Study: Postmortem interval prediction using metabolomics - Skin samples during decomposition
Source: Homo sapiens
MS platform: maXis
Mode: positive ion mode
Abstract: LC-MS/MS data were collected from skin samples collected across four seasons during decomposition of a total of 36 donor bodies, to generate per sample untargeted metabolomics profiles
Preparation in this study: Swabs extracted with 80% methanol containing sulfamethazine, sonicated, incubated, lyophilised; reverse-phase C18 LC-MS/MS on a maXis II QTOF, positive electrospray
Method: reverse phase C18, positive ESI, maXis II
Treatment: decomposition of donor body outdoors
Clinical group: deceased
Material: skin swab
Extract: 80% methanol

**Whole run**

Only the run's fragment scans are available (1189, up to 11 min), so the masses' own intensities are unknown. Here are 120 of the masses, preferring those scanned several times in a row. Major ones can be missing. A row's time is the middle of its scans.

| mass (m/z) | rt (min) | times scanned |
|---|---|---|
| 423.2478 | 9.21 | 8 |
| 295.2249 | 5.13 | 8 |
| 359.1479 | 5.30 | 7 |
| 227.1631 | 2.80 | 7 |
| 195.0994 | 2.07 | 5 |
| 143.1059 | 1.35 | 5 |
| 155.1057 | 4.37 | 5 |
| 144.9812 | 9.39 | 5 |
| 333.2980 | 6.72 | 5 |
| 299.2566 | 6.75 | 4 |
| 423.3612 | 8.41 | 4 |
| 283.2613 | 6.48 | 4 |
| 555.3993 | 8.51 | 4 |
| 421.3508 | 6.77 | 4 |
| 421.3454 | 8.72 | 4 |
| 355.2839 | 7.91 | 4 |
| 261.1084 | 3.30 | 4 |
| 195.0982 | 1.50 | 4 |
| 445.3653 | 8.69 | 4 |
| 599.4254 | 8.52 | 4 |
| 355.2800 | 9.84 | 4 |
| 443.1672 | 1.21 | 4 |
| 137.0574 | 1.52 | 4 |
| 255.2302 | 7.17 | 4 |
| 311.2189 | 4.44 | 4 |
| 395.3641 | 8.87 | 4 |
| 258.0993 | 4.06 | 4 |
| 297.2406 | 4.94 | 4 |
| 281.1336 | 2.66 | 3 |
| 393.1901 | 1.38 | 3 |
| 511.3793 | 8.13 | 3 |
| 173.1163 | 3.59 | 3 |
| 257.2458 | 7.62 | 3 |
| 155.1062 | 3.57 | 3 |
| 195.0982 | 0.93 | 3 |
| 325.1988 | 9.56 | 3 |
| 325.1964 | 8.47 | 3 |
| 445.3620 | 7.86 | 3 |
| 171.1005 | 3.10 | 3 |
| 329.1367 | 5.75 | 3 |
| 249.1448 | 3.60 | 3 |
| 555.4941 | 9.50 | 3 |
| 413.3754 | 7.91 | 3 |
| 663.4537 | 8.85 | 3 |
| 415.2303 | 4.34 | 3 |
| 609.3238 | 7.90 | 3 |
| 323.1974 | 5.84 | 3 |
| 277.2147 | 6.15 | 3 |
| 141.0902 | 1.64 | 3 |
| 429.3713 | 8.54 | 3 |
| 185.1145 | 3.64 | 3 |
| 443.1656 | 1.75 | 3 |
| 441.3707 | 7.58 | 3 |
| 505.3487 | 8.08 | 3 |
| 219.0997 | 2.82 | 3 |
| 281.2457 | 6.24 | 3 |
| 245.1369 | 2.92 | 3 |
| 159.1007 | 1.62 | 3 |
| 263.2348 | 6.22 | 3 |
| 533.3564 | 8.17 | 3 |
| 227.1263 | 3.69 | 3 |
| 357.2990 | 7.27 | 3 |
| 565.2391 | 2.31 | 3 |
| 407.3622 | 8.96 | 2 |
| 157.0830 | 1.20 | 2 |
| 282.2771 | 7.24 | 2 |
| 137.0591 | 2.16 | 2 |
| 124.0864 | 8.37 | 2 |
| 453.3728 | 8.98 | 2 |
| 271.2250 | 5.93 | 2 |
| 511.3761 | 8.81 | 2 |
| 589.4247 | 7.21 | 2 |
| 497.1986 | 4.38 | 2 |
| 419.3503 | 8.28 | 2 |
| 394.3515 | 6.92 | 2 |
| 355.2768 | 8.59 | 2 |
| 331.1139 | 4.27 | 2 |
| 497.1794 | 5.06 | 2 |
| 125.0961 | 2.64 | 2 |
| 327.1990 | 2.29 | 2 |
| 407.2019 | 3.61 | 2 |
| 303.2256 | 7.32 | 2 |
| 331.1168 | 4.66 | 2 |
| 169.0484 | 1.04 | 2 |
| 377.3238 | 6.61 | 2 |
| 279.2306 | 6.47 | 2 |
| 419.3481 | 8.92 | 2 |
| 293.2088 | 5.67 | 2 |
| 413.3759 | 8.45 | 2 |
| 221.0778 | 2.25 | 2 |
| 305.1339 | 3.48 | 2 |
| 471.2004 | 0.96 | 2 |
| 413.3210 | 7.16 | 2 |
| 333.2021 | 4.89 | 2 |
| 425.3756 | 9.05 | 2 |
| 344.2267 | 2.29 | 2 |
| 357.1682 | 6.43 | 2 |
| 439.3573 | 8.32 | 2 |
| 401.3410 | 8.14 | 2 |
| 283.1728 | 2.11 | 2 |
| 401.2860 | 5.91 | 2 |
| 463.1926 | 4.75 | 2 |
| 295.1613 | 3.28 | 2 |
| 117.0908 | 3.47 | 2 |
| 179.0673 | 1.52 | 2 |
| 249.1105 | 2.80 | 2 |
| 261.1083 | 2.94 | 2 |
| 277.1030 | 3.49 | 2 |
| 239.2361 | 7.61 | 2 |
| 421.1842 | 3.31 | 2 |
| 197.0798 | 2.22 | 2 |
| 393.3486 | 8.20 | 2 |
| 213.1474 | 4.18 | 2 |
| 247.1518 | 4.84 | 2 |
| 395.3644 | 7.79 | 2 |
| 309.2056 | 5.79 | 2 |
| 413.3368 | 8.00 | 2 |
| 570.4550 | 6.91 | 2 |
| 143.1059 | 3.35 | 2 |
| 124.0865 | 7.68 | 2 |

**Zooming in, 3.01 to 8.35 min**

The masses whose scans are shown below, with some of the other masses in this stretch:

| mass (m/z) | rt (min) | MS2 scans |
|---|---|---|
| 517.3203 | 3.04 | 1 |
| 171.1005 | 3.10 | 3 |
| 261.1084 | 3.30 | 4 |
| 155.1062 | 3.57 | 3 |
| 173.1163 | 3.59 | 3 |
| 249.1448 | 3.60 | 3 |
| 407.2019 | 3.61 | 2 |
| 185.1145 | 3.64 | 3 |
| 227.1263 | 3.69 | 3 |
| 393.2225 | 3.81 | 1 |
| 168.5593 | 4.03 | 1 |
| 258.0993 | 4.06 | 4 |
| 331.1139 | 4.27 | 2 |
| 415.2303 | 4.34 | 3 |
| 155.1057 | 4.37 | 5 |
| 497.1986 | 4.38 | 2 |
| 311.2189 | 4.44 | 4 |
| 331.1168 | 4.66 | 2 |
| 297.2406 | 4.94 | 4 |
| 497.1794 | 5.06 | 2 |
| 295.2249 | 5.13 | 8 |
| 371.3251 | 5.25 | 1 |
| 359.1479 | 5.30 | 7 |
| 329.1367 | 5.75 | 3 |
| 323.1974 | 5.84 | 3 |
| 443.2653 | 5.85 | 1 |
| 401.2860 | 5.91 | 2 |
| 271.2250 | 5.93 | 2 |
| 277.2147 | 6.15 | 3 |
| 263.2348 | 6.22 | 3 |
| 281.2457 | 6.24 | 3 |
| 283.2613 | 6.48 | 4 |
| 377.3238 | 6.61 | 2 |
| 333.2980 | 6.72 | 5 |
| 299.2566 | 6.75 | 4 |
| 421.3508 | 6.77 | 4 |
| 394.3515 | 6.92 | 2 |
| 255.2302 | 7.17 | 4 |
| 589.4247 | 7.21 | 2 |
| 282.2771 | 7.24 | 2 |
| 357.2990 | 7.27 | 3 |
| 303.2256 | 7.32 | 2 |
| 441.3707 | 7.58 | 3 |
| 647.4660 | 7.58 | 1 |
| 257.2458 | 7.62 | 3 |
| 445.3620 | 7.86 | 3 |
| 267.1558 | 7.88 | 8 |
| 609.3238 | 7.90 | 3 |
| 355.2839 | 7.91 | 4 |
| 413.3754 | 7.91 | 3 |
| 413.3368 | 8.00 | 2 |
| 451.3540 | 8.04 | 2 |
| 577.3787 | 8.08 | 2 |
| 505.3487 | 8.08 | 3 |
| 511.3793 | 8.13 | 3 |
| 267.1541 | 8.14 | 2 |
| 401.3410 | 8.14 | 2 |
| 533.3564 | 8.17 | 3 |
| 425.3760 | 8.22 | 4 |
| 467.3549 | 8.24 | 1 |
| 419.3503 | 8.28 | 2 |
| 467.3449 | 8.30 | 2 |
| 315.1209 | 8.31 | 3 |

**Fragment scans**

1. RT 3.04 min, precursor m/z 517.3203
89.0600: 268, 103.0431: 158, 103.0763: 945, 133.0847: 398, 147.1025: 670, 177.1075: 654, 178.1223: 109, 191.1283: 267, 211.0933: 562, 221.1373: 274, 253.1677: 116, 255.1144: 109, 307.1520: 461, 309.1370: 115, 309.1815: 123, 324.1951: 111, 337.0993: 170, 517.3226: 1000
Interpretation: Fragments with one fitting formula: 89.0600 C4H9O2+.

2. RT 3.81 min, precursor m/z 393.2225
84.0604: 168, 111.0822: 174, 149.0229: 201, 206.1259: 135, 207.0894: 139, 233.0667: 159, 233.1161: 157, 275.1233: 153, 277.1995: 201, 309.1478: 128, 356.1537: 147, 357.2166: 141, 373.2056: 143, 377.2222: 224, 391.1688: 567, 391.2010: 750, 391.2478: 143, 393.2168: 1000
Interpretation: Fragments with one fitting formula: 111.0822 C7H11O+.

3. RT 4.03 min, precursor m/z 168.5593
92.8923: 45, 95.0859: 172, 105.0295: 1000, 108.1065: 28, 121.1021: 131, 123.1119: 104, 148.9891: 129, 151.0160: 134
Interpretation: No annotation.

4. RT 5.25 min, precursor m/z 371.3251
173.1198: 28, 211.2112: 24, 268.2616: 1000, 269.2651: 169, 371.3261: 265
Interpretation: Tentative composition C21H43N2O3+.
Fragment ions:
- 268.2616 C17H34NO+ (C4H9NO2 lost)
- 371.3261 C21H43N2O3+ (precursor)

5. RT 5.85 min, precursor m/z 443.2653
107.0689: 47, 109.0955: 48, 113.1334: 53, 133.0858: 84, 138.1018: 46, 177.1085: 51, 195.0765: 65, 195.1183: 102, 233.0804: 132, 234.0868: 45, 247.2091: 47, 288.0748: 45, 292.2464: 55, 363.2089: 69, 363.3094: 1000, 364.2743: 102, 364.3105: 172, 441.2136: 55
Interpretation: Tentatively CCCCCCCCCCCCOCCOCCOCCOCCOS(=O)(=O)O or a related isomer (C20H42O8S, [M+H]+). Class: Organic sulfuric acids and derivatives. A better scan would help confirm this.
Fragment ions:
- 107.0689 C4H11O3+
- 113.1334 C8H17+
- 133.0858 C6H13O3+
- 247.2091 C14H31OS+ (C6H12O7 lost)
- 363.3094 C20H43O5+ (SO3 lost)

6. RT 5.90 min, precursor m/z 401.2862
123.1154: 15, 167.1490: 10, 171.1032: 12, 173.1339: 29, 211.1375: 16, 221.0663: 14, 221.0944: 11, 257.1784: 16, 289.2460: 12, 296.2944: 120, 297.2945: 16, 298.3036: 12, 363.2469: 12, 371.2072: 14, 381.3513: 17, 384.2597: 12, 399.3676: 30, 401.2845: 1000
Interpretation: Not annotated.

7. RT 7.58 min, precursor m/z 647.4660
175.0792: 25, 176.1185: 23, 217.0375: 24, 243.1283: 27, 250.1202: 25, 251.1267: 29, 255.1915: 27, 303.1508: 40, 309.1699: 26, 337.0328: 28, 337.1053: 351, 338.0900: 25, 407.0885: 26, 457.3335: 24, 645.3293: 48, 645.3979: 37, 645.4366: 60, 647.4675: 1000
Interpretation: Formula candidates: C34H67N2O7S+ 0.12.

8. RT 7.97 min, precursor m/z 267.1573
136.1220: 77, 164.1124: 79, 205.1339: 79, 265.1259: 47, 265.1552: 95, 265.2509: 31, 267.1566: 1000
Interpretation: Tentative composition C15H23O4+. A better scan would help confirm this.

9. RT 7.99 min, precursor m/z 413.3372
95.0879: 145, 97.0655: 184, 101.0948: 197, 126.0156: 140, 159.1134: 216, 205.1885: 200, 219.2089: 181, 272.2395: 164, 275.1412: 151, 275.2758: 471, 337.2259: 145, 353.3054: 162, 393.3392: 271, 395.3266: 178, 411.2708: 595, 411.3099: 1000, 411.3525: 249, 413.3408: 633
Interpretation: Tentative composition C28H45O2+. A better scan would help confirm this. Some main peaks are unassigned, so the spectrum may be mixed.

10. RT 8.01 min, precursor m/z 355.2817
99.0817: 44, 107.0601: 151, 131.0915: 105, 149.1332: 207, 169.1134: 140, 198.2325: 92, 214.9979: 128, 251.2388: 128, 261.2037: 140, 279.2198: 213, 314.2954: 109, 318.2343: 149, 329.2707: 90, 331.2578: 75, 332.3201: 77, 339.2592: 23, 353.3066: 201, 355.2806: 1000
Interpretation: Tentative composition C21H39O4+. A better scan would help confirm this.

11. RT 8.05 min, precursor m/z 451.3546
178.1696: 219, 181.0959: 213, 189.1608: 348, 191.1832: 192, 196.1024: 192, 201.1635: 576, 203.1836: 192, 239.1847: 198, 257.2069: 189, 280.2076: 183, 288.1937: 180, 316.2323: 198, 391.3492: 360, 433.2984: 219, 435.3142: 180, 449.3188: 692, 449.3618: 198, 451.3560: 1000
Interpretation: Composition C31H47O2+; not identified further. A better scan would help confirm this. Some main peaks are unassigned, so the spectrum may be mixed.

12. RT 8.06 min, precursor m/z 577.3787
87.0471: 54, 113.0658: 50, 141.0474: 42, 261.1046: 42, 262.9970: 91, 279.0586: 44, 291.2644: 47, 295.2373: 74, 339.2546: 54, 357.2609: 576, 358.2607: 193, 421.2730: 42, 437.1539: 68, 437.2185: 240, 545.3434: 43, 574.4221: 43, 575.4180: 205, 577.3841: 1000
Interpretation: Unassigned.

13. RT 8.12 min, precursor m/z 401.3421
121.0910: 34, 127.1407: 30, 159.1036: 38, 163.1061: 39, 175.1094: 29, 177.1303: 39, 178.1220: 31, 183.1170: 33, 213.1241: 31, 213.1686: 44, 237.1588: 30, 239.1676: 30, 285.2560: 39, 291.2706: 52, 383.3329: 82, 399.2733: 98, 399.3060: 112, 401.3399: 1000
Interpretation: Tentative composition C27H45O2+.

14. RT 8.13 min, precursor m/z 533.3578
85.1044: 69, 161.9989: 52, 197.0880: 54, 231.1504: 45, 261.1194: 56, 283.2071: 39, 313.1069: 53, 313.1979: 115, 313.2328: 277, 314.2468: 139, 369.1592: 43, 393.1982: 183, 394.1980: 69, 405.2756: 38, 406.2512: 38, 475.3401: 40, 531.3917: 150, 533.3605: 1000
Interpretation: Tentative composition C33H50NaO4+. This ion alone may not settle the call.

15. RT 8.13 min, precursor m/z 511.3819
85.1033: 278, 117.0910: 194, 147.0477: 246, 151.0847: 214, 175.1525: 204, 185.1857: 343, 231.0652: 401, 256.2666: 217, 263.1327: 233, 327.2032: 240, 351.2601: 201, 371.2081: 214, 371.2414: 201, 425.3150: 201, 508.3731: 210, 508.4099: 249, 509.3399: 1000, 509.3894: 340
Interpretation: Tentative composition C33H51O4+. A better scan would help confirm this. Some main peaks are unassigned, so the spectrum may be mixed.

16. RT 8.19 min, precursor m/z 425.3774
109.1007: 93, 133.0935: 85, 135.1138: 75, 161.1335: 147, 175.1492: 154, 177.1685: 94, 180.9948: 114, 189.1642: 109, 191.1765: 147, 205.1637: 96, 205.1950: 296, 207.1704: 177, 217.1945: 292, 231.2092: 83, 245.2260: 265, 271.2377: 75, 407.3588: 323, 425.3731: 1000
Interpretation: Composition C30H49O+; not identified further.

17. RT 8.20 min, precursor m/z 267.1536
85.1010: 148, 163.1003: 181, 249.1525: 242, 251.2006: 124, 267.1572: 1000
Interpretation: Tentative composition C13H24NaO4+. A better scan would help confirm this.

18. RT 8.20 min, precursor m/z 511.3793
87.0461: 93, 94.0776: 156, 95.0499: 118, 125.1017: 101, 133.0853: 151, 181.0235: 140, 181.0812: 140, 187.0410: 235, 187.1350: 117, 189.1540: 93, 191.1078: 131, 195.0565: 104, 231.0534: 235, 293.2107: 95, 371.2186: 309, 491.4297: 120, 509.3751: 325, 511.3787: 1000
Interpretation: Tentative composition C33H51O4+. A better scan would help confirm this.

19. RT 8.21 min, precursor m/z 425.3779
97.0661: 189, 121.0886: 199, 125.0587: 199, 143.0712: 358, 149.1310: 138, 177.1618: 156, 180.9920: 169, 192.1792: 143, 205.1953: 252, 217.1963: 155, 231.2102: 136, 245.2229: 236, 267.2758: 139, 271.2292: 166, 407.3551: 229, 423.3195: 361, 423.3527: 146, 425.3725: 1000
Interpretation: Unknown.

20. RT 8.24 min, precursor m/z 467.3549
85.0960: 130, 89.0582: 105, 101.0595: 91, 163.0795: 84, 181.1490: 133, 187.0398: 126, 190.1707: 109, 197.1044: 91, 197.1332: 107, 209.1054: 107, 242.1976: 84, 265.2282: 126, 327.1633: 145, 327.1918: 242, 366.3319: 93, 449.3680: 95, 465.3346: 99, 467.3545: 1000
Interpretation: Fragments with one fitting formula: 89.0582 C4H9O2+.

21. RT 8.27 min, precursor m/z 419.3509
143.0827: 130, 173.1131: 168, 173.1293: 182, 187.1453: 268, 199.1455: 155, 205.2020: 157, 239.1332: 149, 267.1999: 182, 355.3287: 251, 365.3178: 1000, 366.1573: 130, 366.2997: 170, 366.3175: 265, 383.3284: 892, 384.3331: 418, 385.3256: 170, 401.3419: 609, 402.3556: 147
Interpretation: Composition C27H47O3+; not identified further. Some main peaks are unassigned, so the spectrum may be mixed.

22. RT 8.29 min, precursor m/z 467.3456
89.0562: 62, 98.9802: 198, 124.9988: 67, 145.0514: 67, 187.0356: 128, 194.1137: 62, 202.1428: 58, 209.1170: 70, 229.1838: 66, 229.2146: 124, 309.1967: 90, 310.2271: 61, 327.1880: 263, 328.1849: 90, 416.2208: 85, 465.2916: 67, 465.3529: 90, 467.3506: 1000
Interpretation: Tentative composition C29H48NaO3+. This ion alone may not settle the call.

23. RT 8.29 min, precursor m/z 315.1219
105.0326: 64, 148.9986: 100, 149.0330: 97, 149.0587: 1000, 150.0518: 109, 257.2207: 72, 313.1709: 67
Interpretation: Tentatively Diethylene glycol dibenzoate, O=C(OCCOCCOC(=O)c1ccccc1)c1ccccc1 (C18H18O5, [M+H]+).
Fragment ions:
- 105.0326 C7H5O+
- 149.0587 C9H9O2+ (C9H10O3 lost)
Structure candidates for C18H18O5 [M+H]+, most likely first:
- Diethylene glycol dibenzoate, O=C(OCCOCCOC(=O)c1ccccc1)c1ccccc1 52%
- not listed 48%

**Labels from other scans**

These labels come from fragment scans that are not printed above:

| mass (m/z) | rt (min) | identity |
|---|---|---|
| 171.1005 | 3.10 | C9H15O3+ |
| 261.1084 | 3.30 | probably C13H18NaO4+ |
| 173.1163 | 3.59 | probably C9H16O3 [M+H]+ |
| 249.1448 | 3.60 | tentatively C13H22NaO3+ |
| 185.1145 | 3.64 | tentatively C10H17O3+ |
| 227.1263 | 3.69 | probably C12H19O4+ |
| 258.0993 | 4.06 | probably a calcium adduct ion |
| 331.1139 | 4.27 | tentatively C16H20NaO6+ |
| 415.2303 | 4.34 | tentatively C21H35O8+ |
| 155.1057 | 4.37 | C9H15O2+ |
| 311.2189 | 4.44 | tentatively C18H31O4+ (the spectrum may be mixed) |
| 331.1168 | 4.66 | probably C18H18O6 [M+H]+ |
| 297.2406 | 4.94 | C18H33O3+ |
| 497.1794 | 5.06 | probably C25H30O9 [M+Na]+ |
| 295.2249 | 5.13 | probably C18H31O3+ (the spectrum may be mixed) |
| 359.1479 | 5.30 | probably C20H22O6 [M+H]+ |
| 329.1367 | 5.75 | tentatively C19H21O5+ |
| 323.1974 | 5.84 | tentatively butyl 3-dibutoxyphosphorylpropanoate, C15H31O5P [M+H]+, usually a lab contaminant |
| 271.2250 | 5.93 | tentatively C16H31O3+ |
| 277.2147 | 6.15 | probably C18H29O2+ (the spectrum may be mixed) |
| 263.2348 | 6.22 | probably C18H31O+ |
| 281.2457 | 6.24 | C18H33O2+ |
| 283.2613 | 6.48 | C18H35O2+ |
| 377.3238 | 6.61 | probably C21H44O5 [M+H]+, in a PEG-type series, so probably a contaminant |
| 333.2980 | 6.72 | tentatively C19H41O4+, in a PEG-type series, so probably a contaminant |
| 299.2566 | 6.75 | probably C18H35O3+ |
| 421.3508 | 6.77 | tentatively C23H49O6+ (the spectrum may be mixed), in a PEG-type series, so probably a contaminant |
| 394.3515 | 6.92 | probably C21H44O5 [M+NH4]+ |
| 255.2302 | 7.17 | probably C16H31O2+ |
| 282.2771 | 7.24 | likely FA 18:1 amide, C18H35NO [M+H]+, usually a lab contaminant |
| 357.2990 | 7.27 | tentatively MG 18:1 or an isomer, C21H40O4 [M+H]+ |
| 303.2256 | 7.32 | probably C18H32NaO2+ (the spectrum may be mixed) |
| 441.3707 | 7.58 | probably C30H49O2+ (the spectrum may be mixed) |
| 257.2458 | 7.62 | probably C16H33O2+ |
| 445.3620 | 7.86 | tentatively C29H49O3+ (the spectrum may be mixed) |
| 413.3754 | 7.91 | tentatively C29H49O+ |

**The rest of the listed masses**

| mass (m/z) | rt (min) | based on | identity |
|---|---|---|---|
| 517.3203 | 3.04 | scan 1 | unassigned |
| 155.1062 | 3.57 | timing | probably [M+H-H2O]+ of the molecule that gives 173.1163 (C9H16O3) |
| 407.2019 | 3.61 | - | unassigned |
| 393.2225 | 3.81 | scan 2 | unassigned |
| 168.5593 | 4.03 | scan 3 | unassigned |
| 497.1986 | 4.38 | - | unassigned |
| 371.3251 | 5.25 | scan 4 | tentatively C21H43N2O3+ |
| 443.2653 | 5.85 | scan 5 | tentatively CCCCCCCCCCCCOCCOCCOCCOCCOS(=O)(=O)O or an isomer, C20H42O8S [M+H]+, usually a lab contaminant |
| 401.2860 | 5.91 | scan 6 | unassigned |
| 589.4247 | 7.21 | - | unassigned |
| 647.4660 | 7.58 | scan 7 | unassigned |
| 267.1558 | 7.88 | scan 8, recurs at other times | tentatively C15H23O4+ (perhaps background, or a peak's tail) |
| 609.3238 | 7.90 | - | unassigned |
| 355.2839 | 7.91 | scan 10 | tentatively C21H39O4+ |
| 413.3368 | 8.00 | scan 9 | tentatively C28H45O2+ (the spectrum may be mixed) |
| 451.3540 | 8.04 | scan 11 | probably C31H47O2+ (the spectrum may be mixed) |
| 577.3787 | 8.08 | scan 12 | unassigned |
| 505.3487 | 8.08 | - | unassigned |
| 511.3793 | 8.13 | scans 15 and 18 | tentatively C33H51O4+ (the spectrum may be mixed) |
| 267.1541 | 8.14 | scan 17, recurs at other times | tentatively C13H24NaO4+ (perhaps background, or a peak's tail) |
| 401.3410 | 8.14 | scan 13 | tentatively C27H45O2+ |
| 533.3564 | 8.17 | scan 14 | tentatively C33H50NaO4+ |
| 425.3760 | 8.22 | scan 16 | probably C30H49O+ |
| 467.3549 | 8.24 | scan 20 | unassigned |
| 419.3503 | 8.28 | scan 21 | probably C27H47O3+ (the spectrum may be mixed) |
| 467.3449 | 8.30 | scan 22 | tentatively C29H48NaO3+ |
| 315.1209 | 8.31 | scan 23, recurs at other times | tentatively Diethylene glycol dibenzoate, C18H18O5 [M+H]+, usually a lab contaminant (perhaps background, or a peak's tail) |

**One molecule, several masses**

- At 3.59 min, 2 masses probably come from one molecule, C9H16O3: 173.1163 [M+H]+ and 155.1062 [M+H-H2O]+.